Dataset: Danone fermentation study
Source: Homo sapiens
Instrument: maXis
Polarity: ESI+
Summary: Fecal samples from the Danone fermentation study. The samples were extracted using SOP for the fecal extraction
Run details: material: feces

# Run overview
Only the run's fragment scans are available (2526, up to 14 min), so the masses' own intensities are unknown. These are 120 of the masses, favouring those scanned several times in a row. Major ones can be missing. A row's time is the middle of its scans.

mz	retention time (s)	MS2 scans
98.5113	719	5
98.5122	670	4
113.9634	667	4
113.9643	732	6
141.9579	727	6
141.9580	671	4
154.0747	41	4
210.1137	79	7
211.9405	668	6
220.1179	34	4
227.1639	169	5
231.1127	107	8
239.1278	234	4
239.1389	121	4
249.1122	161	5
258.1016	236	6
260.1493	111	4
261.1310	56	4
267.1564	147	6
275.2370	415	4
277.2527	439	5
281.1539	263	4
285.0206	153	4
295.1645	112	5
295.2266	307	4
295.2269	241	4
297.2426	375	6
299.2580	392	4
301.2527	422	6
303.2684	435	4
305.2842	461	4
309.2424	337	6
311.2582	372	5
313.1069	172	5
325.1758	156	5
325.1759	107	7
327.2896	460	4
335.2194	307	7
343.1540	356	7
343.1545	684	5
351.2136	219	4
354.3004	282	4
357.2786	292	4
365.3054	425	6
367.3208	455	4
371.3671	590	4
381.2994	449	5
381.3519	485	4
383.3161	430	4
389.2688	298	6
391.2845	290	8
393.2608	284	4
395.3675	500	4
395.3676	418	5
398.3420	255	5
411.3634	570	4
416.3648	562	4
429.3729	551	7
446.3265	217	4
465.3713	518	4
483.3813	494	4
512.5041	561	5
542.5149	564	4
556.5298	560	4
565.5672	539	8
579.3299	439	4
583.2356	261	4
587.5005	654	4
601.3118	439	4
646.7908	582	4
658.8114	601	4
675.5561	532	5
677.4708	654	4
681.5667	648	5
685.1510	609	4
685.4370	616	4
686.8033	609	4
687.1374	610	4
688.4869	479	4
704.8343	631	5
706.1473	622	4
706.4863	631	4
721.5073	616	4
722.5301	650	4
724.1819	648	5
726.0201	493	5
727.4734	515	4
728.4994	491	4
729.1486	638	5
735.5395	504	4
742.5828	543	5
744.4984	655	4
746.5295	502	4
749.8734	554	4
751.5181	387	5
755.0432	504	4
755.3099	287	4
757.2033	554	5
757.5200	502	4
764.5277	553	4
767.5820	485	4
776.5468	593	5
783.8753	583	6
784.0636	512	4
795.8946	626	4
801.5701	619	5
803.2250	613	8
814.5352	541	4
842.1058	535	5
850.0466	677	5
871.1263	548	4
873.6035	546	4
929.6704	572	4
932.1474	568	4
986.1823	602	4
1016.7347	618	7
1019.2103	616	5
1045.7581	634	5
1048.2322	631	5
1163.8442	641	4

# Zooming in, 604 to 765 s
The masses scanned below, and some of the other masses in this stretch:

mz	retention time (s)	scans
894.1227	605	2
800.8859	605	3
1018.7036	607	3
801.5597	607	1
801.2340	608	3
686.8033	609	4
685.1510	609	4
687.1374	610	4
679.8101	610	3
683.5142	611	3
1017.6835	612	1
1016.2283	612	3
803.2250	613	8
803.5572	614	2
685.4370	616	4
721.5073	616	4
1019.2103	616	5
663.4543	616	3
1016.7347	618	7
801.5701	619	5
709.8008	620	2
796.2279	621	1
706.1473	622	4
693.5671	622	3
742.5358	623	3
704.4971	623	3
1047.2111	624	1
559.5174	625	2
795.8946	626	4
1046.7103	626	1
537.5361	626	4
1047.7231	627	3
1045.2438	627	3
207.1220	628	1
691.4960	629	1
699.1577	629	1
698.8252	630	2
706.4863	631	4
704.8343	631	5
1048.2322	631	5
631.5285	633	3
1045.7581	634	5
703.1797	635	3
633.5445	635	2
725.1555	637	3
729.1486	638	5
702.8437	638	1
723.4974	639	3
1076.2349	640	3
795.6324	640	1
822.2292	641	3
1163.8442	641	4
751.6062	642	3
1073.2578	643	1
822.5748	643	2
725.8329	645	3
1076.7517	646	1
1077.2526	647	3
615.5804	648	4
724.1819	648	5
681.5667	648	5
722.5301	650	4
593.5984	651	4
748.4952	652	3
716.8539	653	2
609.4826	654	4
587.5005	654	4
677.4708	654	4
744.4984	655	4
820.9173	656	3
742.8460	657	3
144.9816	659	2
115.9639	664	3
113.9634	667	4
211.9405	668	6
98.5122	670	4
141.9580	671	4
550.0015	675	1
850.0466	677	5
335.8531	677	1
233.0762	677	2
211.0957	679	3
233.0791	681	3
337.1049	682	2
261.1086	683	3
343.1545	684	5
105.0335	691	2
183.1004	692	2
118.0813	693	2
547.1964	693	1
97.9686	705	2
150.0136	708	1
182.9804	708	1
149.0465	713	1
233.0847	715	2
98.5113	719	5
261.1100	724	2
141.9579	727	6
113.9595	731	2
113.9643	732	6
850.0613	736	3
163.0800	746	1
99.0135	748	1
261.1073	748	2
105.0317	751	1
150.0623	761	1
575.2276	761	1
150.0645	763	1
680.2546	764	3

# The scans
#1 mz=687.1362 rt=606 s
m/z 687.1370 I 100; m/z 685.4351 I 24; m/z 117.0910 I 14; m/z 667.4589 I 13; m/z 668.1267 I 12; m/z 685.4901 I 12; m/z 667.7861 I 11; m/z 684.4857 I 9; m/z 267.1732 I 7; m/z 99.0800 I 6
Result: Fragments with one fitting formula: 117.0910 C6H13O2+.

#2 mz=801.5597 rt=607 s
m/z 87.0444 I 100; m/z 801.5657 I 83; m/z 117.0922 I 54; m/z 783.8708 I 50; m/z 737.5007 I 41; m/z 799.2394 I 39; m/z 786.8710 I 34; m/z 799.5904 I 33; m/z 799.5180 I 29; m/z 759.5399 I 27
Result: Fragments with one fitting formula: 87.0444 C4H7O2+.

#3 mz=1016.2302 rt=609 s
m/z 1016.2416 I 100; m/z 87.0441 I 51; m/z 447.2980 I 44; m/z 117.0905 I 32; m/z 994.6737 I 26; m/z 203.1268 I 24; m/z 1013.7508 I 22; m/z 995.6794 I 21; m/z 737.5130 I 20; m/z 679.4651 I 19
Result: Fragments with one fitting formula: 87.0441 C4H7O2+.

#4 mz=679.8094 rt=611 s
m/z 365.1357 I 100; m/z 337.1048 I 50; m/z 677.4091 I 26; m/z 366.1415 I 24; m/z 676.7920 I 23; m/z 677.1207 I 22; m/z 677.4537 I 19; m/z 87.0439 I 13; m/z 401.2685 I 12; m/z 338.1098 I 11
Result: Fragments with one fitting formula: 87.0439 C4H7O2+.

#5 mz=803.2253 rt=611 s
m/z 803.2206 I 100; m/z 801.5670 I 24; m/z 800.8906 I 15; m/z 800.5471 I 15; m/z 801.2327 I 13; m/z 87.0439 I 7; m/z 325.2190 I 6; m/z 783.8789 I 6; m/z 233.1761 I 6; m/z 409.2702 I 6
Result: Fragments with one fitting formula: 87.0439 C4H7O2+.

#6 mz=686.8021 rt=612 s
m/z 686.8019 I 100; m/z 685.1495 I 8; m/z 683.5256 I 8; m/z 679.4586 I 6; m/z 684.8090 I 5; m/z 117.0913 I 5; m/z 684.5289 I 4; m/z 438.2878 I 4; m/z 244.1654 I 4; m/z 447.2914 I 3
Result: Fragments with one fitting formula: 117.0913 C6H13O2+.

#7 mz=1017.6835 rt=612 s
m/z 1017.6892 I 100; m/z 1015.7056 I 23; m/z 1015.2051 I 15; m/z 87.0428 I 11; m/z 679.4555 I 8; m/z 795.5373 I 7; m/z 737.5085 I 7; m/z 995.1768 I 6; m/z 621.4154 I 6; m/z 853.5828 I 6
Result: Not annotated.

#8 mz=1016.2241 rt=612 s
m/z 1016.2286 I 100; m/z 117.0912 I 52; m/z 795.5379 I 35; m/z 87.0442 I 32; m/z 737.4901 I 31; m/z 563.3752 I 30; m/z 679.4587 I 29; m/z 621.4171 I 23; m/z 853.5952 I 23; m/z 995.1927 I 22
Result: Fragments with one fitting formula: 117.0912 C6H13O2+, 87.0442 C4H7O2+.

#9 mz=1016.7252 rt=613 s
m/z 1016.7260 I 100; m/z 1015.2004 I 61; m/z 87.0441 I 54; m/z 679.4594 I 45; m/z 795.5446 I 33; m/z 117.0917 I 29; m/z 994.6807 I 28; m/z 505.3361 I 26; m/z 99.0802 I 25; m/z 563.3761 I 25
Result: Fragments with one fitting formula: 117.0917 C6H13O2+, 87.0441 C4H7O2+.

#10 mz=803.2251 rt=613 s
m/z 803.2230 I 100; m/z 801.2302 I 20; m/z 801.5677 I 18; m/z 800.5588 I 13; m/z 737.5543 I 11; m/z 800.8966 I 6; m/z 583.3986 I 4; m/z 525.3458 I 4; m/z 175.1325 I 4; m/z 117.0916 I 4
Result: Fragments with one fitting formula: 117.0916 C6H13O2+.

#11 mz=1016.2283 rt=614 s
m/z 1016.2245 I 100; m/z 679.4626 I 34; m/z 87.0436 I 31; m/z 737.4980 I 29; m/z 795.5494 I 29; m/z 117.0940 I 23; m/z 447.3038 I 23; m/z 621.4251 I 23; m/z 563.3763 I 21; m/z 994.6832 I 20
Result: Fragments with one fitting formula: 87.0436 C4H7O2+.

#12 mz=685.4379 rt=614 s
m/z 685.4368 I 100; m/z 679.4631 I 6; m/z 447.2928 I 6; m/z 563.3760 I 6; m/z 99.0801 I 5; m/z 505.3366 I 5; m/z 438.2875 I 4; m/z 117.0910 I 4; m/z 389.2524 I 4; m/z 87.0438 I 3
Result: Tentative composition C42H63NaO4P+. Another ion of the same compound would help confirm this.

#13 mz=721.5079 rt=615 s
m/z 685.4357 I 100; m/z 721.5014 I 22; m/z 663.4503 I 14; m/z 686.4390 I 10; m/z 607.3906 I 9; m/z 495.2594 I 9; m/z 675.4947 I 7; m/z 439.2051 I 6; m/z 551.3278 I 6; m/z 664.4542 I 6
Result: Tentative composition C44H70N2O4P+. Another ion of the same compound would help confirm this. Some main peaks are unassigned, so the spectrum may be mixed.

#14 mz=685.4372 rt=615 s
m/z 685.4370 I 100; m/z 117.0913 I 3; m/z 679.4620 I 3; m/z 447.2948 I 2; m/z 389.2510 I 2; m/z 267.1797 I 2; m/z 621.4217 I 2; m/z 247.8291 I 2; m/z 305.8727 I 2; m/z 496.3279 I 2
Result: Tentative composition C42H63NaO4P+. Another ion of the same compound would help confirm this.

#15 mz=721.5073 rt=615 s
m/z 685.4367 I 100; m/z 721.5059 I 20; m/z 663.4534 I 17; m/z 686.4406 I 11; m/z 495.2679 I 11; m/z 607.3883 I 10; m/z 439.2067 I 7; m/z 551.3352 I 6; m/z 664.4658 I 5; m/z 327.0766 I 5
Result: Tentative composition C44H70N2O4P+. Another ion of the same compound would help confirm this. Some main peaks are unassigned, so the spectrum may be mixed.

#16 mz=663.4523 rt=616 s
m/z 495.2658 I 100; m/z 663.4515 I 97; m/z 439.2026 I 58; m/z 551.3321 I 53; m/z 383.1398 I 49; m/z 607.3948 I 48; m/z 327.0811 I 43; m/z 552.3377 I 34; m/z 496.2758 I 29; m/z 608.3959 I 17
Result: [M+H]+ of C42H63O4P, probably Tris(2,4-di-tert-butylphenyl)phosphate, CC(C)(C)c1ccc(OP(=O)(Oc2ccc(C(C)(C)C)cc2C(C)(C)C)Oc2ccc(C(C)(C)C)cc2C(C)(C)C)c(C(C)(C)C)c1. Likely class: Organic phosphoric acids and derivatives.
Fragment ions:
m/z 383.1398 C22H24O4P+
m/z 439.2026 C26H32O4P+
m/z 495.2658 C30H40O4P+ (C12H24 lost)
m/z 552.3377 C34H49O4P+•
m/z 663.4515 C42H64O4P+ precursor
Ranked candidates for C42H63O4P [M+H]+:
Tris(2,4-di-tert-butylphenyl)phosphate, CC(C)(C)c1ccc(OP(=O)(Oc2ccc(C(C)(C)C)cc2C(C)(C)C)Oc2ccc(C(C)(C)C)cc2C(C)(C)C)c(C(C)(C)C)c1, p=80%
something else, p=20%

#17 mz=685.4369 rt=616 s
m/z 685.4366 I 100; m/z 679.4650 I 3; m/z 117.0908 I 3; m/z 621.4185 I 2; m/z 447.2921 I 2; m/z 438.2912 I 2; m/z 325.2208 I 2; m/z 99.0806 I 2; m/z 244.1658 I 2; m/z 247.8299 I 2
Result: Comes out with scan 16, and together they fit one molecule, C42H63O4P, as [M+H]+ there and [M+Na]+ here. That would make the ion C42H63NaO4P+.

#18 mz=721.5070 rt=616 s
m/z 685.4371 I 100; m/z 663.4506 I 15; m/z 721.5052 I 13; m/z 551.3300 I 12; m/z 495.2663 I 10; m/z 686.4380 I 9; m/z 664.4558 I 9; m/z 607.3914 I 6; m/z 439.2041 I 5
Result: Tentative composition C44H70N2O4P+. Another ion of the same compound would help confirm this. Some main peaks are unassigned, so the spectrum may be mixed.

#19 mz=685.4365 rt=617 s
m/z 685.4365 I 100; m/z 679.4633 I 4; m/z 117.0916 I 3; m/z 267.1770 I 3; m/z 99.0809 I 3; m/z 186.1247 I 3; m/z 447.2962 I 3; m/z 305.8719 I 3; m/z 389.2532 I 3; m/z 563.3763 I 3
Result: Elutes with scan 16, and the two masses fit one molecule, C42H63O4P, as [M+H]+ there and [M+Na]+ here. So this ion is probably C42H63NaO4P+.

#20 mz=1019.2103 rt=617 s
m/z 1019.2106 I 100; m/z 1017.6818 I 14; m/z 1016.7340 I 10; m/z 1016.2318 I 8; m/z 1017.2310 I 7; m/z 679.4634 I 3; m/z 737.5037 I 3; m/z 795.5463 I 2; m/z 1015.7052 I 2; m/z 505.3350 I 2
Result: Unknown.

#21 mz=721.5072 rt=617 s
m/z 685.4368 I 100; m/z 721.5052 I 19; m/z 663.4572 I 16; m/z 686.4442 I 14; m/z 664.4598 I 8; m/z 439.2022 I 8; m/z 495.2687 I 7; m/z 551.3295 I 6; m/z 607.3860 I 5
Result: Tentative composition C44H70N2O4P+. Another ion of the same compound would help confirm this. Some main peaks are unassigned, so the spectrum may be mixed.

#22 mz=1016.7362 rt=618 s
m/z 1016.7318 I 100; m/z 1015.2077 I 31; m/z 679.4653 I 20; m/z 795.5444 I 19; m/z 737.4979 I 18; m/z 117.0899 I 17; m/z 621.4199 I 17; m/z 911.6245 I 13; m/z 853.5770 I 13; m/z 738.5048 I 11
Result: Unknown.

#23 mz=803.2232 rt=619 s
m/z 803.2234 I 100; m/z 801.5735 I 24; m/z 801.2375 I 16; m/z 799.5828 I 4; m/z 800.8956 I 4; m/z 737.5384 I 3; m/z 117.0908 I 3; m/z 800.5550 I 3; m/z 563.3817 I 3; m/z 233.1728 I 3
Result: Unassigned.

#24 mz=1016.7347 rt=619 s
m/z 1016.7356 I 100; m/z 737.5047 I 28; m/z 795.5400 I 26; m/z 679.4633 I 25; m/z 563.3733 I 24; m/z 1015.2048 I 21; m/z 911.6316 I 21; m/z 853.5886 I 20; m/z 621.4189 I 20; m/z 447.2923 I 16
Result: Unknown.

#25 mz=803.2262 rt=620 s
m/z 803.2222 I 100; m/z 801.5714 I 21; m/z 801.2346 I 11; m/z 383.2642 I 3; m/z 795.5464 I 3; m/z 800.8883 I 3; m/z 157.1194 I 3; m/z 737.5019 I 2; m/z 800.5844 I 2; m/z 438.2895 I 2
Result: Unknown.

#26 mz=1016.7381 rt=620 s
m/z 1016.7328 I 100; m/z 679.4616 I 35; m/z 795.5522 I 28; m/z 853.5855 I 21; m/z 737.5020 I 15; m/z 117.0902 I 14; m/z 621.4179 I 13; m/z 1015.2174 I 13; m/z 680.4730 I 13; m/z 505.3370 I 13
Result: Unassigned.

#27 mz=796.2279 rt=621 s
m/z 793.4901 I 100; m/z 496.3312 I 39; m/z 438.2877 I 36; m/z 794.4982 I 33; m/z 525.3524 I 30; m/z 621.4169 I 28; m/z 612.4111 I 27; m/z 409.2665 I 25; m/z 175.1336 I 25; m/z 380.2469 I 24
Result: Unassigned.

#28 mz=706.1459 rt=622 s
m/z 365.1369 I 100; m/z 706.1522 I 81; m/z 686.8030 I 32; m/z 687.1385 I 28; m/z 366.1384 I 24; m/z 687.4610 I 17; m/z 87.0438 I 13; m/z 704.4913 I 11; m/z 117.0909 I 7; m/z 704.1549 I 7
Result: Fragments with one fitting formula: 117.0909 C6H13O2+, 87.0438 C4H7O2+.

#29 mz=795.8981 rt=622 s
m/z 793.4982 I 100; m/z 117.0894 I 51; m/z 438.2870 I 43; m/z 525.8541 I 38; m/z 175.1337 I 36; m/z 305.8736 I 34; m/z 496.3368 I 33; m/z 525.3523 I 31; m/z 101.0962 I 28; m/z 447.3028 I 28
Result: Fragments with one fitting formula: 101.0962 C6H13O+.

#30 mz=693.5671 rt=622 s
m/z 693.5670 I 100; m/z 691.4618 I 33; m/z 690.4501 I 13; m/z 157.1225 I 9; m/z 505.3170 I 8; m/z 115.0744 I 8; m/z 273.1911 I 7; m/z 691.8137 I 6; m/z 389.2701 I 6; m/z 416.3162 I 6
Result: Fragments with one fitting formula: 157.1225 C9H17O2+.

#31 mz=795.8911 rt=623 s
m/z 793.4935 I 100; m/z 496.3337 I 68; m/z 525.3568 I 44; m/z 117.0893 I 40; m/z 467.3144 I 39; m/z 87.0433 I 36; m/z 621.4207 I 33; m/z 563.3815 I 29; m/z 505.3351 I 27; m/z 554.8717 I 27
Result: Fragments with one fitting formula: 87.0433 C4H7O2+.

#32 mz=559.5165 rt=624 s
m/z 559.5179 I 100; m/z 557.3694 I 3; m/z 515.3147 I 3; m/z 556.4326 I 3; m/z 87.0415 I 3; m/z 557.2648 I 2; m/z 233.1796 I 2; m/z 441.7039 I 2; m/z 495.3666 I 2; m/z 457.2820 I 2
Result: Tentative composition C34H68N2NaO2+. Another ion of the same compound would help confirm this.

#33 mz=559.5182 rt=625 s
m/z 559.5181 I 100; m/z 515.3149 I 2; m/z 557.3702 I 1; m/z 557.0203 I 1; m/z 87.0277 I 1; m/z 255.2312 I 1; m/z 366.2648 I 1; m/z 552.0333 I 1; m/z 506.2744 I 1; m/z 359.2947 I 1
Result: Composition C34H68N2NaO2+; not identified further. Another ion of the same compound would help confirm this.

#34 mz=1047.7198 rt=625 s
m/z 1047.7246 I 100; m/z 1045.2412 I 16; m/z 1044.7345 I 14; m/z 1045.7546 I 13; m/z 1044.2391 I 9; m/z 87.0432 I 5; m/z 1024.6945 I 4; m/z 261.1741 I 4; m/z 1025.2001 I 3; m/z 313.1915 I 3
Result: Fragments with one fitting formula: 87.0432 C4H7O2+.

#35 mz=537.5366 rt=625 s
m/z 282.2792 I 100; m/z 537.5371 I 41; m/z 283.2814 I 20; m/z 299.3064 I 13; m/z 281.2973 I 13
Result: [M+H]+ of C34H68N2O2; a weak lead is N-[2-(hexadecanoylamino)ethyl]hexadecanamide, CCCCCCCCCCCCCCCC(=O)NCCNC(=O)CCCCCCCCCCCCCCC or something close to it. This scan alone may not settle the call.
Fragment ions:
m/z 282.2792 C18H36NO+
m/z 299.3064 C18H39N2O+
m/z 537.5371 C34H69N2O2+ precursor

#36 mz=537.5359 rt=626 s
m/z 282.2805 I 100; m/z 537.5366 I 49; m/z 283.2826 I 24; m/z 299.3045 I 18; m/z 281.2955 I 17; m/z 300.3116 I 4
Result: Composition C34H69N2O2+; not identified further. This scan alone may not settle the call.

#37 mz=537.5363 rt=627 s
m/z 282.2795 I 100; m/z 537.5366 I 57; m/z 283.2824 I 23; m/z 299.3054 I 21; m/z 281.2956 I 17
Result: [M+H]+ of C34H68N2O2; a weak lead is N-[2-(hexadecanoylamino)ethyl]hexadecanamide, CCCCCCCCCCCCCCCC(=O)NCCNC(=O)CCCCCCCCCCCCCCC or something close to it. Likely class: Fatty Acyls.
Fragment ions:
m/z 281.2956 C18H37N2+
m/z 282.2795 C18H36NO+
m/z 299.3054 C18H39N2O+
m/z 537.5366 C34H69N2O2+ precursor

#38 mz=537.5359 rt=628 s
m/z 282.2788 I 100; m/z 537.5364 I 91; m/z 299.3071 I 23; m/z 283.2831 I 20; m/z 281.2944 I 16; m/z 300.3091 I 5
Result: [M+H]+ of C34H68N2O2; a weak lead is N-[2-(hexadecanoylamino)ethyl]hexadecanamide, CCCCCCCCCCCCCCCC(=O)NCCNC(=O)CCCCCCCCCCCCCCC or something close to it. Likely class: Fatty Acyls.
Fragment ions:
m/z 281.2944 C18H37N2+
m/z 282.2788 C18H36NO+
m/z 537.5364 C34H69N2O2+ precursor

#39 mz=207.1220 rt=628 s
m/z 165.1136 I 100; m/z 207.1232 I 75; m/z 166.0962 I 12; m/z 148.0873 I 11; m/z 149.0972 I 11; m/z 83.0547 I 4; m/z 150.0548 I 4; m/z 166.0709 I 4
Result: C10H15N4O+; most likely C10H14N4O as [M+H]+. No structure assigned.
Fragment ions:
m/z 148.0873 C8H10N3+ (C2H5NO lost)
m/z 165.1136 C8H13N4+ (C2H2O lost)
m/z 207.1232 C10H15N4O+ precursor

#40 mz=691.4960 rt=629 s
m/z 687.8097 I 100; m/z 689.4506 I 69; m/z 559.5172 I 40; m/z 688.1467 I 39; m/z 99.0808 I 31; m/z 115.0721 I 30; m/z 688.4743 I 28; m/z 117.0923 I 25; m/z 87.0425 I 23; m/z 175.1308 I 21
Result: Fragments with one fitting formula: 99.0808 C6H11O+.

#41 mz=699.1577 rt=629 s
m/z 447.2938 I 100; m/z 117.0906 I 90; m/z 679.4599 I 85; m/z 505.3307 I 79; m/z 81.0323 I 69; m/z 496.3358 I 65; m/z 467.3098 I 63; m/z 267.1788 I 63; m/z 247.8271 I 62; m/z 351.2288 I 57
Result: Unknown.

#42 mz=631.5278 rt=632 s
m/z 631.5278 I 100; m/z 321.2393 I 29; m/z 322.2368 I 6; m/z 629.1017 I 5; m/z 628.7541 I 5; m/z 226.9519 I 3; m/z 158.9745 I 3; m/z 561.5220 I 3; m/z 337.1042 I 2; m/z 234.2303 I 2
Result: Tentative composition C38H72NaO5+.
Fragment ions:
m/z 321.2393 C18H34NaO3+
m/z 631.5278 C38H72NaO5+ precursor

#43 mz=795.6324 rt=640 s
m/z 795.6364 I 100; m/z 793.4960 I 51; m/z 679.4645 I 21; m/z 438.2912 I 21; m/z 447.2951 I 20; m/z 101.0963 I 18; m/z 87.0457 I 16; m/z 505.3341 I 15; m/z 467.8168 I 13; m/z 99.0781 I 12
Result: Fragments with one fitting formula: 101.0963 C6H13O+.

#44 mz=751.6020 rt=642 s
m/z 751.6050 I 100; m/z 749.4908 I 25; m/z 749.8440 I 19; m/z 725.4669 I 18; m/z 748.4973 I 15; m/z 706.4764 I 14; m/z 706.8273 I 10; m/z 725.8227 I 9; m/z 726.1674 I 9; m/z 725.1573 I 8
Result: Unknown.

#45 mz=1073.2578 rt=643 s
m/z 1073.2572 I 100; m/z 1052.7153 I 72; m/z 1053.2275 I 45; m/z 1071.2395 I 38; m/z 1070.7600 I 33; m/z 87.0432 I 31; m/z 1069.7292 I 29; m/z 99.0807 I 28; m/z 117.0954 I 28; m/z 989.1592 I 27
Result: Fragments with one fitting formula: 99.0807 C6H11O+, 87.0432 C4H7O2+.

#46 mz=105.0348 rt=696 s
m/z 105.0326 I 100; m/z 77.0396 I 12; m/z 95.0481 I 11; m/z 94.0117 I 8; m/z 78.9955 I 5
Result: Tentative composition C7H5O+.

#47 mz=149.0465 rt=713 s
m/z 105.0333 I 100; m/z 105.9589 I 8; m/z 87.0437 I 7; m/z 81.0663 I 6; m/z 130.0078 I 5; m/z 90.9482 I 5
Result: Tentative composition C6H5N4O+. This scan alone may not settle the call.

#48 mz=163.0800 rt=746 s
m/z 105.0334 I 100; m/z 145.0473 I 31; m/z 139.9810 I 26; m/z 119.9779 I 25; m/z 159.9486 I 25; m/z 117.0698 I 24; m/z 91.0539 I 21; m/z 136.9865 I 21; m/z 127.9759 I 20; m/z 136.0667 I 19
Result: No annotation.

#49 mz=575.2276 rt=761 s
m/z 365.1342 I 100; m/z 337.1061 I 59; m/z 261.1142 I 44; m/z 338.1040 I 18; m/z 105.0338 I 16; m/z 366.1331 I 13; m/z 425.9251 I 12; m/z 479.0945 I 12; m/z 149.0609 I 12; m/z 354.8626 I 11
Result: Tentative composition C31H36NaO9+. This scan alone may not settle the call.
Fragment ions:
m/z 105.0338 C7H5O+
m/z 337.1061 C20H17O5+
m/z 365.1342 C20H22NaO5+

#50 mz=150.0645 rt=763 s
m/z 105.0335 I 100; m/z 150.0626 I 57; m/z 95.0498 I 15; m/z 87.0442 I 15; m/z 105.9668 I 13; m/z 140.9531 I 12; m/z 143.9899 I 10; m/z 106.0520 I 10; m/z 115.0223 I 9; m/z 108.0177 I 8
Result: Fragments with one fitting formula: 87.0442 C4H7O2+.

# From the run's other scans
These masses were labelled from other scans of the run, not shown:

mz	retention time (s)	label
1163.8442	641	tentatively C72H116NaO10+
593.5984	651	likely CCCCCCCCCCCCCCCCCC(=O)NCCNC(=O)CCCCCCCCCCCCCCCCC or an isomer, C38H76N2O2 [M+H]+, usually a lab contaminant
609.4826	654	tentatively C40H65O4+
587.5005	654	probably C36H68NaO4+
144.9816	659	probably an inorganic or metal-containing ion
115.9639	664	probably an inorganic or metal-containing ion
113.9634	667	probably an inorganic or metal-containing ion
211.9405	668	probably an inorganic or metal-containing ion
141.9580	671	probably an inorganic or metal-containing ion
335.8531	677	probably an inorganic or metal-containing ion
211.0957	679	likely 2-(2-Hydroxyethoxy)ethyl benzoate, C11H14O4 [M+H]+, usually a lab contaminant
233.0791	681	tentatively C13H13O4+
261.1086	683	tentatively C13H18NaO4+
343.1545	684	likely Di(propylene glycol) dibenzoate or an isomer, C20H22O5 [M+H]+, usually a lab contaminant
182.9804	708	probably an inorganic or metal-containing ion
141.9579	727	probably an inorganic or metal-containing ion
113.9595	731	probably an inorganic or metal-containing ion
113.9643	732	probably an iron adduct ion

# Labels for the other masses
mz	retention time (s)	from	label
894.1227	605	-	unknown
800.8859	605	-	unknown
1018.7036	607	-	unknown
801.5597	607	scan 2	unknown
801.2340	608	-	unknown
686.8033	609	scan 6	unknown
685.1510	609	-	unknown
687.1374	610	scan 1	unknown
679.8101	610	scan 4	unknown
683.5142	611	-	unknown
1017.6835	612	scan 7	unknown
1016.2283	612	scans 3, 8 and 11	unknown
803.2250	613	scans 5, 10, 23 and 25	unknown
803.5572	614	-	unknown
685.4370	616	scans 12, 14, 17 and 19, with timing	probably [M+Na]+ of the molecule that gives 663.4543 (likely Tris(2,4-di-tert-butylphenyl)phosphate), usually a lab contaminant
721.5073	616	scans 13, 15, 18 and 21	tentatively C44H70N2O4P+ (the spectrum may be mixed)
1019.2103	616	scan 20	unknown
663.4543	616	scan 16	likely Tris(2,4-di-tert-butylphenyl)phosphate, C42H63O4P [M+H]+, usually a lab contaminant
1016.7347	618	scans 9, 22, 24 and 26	unknown
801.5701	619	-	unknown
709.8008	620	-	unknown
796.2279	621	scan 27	unknown
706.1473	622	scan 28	unknown
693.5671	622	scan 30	unknown
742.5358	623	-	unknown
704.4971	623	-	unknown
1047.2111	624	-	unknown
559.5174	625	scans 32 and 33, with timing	probably [M+Na]+ of the molecule that gives 537.5361 (tentatively N-[2-(hexadecanoylamino)ethyl]hexadecanamide or an isomer), usually a lab contaminant
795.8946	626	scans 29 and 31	unknown
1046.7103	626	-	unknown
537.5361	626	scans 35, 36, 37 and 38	tentatively N-[2-(hexadecanoylamino)ethyl]hexadecanamide or an isomer, C34H68N2O2 [M+H]+, usually a lab contaminant
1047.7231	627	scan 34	unknown
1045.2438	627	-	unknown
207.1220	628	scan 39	probably C10H14N4O [M+H]+
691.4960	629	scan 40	unknown
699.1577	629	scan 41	unknown
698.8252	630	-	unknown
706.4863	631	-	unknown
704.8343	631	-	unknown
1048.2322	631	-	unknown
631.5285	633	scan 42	tentatively C38H72NaO5+
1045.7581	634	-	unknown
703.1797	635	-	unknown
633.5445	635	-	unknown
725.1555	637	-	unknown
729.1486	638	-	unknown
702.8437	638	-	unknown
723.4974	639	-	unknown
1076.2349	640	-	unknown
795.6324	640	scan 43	unknown
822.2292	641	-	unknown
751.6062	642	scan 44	unknown
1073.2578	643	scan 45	unknown
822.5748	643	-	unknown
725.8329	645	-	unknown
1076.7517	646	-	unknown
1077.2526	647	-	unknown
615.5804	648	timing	probably [M+Na]+ of the molecule that gives 593.5984 (C38H76N2O2), usually a lab contaminant
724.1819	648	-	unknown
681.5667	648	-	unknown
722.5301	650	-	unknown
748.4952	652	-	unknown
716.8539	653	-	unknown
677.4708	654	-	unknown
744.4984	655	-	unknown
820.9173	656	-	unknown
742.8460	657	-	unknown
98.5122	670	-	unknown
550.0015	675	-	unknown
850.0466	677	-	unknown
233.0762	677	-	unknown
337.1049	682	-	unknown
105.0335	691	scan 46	tentatively C7H5O+
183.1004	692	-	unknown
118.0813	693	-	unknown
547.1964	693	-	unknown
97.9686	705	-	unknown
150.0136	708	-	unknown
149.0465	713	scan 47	tentatively C6H5N4O+
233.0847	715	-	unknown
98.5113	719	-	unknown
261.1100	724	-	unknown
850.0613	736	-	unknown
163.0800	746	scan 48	unknown
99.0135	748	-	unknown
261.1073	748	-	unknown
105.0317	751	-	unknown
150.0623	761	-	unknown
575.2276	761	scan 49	tentatively C31H36NaO9+
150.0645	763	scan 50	unknown
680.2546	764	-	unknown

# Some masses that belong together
- At 616 s, 2 masses probably come from one molecule, likely Tris(2,4-di-tert-butylphenyl)phosphate (C42H63O4P), usually a lab contaminant: 663.4543 [M+H]+ and 685.4370 [M+Na]+.
- At 626 s, 2 masses probably come from one molecule, tentatively N-[2-(hexadecanoylamino)ethyl]hexadecanamide or an isomer (C34H68N2O2), usually a lab contaminant: 537.5361 [M+H]+ and 559.5174 [M+Na]+.
- At 651 s, 2 masses probably come from one molecule, likely CCCCCCCCCCCCCCCCCC(=O)NCCNC(=O)CCCCCCCCCCCCCCCCC or an isomer (C38H76N2O2), usually a lab contaminant: 593.5984 [M+H]+ and 615.5804 [M+Na]+.